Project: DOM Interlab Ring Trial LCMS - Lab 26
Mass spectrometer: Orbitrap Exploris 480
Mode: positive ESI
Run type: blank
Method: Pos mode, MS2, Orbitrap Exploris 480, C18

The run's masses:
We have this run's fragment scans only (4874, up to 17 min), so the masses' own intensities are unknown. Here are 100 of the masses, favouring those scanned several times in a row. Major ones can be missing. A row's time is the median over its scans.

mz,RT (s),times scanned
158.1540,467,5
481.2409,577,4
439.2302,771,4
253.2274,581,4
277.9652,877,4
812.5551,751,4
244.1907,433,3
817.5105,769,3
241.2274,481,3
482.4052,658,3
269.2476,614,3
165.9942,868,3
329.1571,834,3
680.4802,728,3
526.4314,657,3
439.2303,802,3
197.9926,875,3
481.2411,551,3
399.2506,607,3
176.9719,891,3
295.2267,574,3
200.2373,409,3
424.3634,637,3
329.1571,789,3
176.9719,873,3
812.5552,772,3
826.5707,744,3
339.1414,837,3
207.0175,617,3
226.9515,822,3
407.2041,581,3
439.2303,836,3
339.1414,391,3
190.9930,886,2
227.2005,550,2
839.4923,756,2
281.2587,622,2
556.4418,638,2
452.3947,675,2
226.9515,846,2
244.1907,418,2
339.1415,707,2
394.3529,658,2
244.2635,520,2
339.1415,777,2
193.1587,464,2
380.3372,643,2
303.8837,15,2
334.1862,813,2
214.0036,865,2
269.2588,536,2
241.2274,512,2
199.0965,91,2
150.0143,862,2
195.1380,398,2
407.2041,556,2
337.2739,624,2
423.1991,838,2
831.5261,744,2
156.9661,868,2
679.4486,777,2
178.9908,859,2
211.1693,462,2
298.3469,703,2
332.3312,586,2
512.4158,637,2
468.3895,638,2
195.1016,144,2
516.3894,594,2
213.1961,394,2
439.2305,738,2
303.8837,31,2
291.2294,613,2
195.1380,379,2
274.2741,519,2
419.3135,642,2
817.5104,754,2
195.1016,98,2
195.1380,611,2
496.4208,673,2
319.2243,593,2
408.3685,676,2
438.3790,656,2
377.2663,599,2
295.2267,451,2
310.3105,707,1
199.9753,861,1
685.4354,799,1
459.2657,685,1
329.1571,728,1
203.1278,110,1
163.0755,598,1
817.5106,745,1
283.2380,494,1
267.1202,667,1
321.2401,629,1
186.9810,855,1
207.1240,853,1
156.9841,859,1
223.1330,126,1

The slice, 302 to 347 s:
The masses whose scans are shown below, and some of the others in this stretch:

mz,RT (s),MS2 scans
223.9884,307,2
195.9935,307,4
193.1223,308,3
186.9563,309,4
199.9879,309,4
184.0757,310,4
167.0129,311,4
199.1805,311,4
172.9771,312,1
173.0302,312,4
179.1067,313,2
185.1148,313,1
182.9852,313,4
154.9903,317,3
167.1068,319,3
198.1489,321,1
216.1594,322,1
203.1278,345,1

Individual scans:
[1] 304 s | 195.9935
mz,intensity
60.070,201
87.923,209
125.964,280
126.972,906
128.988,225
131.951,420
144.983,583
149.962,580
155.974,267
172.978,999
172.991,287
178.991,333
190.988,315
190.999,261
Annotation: Reads as inorganic or metal-containing ion. Confidence 0.80.

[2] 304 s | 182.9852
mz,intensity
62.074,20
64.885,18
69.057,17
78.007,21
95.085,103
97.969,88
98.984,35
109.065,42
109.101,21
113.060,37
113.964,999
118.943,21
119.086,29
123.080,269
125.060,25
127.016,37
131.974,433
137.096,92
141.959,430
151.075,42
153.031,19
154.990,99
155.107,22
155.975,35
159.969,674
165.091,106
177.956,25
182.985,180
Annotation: No formula scored well. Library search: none.

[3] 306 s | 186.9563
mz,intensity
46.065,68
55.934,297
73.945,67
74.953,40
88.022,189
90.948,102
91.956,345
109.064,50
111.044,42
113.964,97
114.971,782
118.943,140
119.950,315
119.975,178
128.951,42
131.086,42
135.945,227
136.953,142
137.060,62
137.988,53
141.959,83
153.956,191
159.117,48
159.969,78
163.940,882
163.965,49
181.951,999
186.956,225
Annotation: Reads as inorganic or metal-containing ion. Confidence 0.80.

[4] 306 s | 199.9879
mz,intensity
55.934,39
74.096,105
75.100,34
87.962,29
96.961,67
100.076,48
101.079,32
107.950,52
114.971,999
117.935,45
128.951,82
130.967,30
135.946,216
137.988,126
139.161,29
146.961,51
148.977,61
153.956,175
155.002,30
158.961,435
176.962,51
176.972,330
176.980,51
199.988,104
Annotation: Reads as inorganic or metal-containing ion. Confidence 0.80.

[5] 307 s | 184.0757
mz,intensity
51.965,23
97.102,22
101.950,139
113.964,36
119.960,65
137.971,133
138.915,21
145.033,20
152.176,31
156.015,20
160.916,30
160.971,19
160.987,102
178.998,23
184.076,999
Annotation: Reads as inorganic or metal-containing ion. Confidence 0.80.

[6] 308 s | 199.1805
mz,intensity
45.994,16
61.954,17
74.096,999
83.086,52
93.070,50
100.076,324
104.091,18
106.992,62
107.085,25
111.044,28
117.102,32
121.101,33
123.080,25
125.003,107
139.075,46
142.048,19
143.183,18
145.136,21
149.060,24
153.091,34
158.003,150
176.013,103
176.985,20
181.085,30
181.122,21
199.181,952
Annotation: [M+H]+ of C11H22N2O; a weak lead is 3-cyclohexyl-1,1-diethylurea, CCN(CC)C(=O)NC1CCCCC1 or something close to it. Confidence 0.50. Likely class: Organic carbonic acids and derivatives.
Fragment ions: 199.181: C11H23N2O+ (precursor) | 100.076: C5H10NO+ (loss of C6H13N) | 93.070: C7H9+ | 83.086: C6H11+ | 74.096: C4H12N+
Possible structures for C11H22N2O [M+H]+ (probability): 3-cyclohexyl-1,1-diethylurea, CCN(CC)C(=O)NC1CCCCC1 (0.47) | none of these (0.53)

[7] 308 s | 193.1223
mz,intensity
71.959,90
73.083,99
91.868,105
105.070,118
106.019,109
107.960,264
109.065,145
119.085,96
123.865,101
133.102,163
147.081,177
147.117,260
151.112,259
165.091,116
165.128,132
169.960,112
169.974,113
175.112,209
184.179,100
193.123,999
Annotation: Composition C12H17O2+; not identified further. Confidence 0.98.
Fragment ions: 193.123: C12H17O2+ (precursor) | 175.112: C12H15O+ (loss of H2O) | 165.128: C11H17O+ (loss of CO) | 165.091: C10H13O2+ (loss of C2H4) | 151.112: C10H15O+ (loss of C2H2O) | 147.117: C11H15+ (loss of CH2O2) | 147.081: C10H11O+ (loss of C2H6O) | 133.102: C10H13+ (loss of C2H4O2) | 119.085: C9H11+ (loss of C3H6O2) | 109.065: C7H9O+ (loss of C5H8O) | 105.070: C8H9+ (loss of C4H8O2)

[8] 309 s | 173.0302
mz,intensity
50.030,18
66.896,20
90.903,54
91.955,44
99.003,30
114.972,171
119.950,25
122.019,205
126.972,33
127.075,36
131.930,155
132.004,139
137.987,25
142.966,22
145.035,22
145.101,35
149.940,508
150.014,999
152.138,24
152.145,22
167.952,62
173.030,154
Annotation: Reads as inorganic or metal-containing ion. Confidence 0.80.

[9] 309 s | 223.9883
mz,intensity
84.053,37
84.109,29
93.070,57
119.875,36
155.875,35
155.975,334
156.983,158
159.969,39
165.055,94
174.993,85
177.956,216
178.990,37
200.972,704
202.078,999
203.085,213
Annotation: Reads as metal adduct ion. Confidence 0.80.

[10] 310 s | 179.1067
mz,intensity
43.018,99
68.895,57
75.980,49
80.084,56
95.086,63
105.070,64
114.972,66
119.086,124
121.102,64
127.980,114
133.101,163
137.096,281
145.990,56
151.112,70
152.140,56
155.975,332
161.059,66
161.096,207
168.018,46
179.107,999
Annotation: Composition C11H15O2+; not identified further. Confidence 1.00.
Fragment ions: 179.107: C11H15O2+ (precursor) | 161.096: C11H13O+ (loss of H2O) | 151.112: C10H15O+ (loss of CO) | 137.096: C9H13O+ (loss of C2H2O) | 133.101: C10H13+ (loss of CH2O2) | 121.102: C9H13+ (loss of C2H2O2) | 119.086: C9H11+ (loss of C2H4O2) | 105.070: C8H9+ (loss of C3H6O2) | 95.086: C7H11+ (loss of C4H4O2) | 43.018: C2H3O+

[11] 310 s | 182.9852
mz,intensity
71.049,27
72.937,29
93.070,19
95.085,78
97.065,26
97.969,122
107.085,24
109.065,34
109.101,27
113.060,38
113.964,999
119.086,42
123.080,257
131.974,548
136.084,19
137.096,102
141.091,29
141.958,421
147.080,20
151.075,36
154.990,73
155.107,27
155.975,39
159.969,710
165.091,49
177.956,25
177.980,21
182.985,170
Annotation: No formula scored well. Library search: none.

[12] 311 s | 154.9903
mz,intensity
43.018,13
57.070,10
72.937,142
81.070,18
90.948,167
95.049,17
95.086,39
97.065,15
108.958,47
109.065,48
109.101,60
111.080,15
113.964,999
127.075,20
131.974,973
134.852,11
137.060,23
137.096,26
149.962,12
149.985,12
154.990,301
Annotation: Reads as inorganic or metal-containing ion. Confidence 0.80.

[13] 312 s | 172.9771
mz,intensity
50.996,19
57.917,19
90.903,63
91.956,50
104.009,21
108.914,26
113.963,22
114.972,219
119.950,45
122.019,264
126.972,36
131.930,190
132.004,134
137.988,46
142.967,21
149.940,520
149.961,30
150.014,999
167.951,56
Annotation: Reads as inorganic or metal-containing ion. Confidence 0.80.

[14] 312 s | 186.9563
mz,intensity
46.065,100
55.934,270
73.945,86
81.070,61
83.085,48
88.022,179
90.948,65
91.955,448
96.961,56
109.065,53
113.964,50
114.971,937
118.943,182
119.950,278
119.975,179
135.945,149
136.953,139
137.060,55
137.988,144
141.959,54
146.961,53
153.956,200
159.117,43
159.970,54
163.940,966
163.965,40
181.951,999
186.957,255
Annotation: Reads as inorganic or metal-containing ion. Confidence 0.80.

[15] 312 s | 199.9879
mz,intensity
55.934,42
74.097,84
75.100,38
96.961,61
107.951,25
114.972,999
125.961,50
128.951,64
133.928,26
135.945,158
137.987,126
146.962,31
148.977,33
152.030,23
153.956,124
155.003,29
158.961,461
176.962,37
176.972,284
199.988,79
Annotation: Reads as inorganic or metal-containing ion. Confidence 0.80.

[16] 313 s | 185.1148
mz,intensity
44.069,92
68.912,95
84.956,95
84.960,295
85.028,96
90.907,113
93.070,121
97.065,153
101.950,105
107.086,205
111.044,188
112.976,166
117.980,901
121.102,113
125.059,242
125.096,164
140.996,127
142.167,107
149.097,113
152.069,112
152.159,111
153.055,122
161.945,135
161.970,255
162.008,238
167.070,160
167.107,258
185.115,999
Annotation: Fragments with one fitting formula: 125.059 C7H9O2+, 111.044 C6H7O2+. No formula scored well. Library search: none.

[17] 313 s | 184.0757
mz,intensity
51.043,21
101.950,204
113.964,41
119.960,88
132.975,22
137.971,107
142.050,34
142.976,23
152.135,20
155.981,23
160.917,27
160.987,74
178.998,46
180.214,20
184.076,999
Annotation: Reads as inorganic or metal-containing ion. Confidence 0.80.

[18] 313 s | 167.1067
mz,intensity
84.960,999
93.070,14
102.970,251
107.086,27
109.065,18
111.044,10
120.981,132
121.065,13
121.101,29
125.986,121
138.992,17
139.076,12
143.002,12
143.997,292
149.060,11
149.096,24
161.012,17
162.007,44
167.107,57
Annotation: Ion formula probably C10H15O2+. Some main peaks are unassigned, so the spectrum may be mixed.

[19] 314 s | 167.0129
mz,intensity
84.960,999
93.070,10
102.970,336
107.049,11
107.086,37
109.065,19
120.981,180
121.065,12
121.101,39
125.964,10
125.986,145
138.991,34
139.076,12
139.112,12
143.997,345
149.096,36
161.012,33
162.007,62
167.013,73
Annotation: Reads as inorganic or metal-containing ion. Confidence 0.80.

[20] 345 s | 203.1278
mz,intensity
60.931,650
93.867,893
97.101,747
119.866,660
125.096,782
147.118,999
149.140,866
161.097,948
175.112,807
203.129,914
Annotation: Ion formula probably C10H19O4+. The call may need more than this one scan.

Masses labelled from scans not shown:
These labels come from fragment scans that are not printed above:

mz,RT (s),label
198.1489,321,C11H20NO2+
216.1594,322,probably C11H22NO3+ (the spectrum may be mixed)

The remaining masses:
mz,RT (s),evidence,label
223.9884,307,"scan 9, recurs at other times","probably a metal adduct ion (perhaps background, or a peak's tail)"
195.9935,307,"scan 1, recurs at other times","probably an inorganic or metal-containing ion (perhaps background, or a peak's tail)"
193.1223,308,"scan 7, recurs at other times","C12H17O2+ (perhaps background, or a peak's tail)"
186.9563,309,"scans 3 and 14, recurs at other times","probably an inorganic or metal-containing ion (perhaps background, or a peak's tail)"
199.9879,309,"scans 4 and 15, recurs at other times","probably an inorganic or metal-containing ion (perhaps background, or a peak's tail)"
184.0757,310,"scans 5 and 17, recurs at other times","probably an inorganic or metal-containing ion (perhaps background, or a peak's tail)"
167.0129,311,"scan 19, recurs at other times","probably an inorganic or metal-containing ion (perhaps background, or a peak's tail)"
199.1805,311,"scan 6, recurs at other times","tentatively 3-cyclohexyl-1,1-diethylurea or an isomer, C11H22N2O [M+H]+ (perhaps background, or a peak's tail)"
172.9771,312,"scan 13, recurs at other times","probably an inorganic or metal-containing ion (perhaps background, or a peak's tail)"
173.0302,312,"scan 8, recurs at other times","probably an inorganic or metal-containing ion (perhaps background, or a peak's tail)"
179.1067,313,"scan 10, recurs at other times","C11H15O2+ (perhaps background, or a peak's tail)"
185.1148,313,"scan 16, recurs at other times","not assigned (perhaps background, or a peak's tail)"
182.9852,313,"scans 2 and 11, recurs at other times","not assigned (perhaps background, or a peak's tail)"
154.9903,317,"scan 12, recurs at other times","probably an inorganic or metal-containing ion (perhaps background, or a peak's tail)"
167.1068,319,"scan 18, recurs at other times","tentatively C10H15O2+ (the spectrum may be mixed) (perhaps background, or a peak's tail)"
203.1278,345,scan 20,tentatively C10H19O4+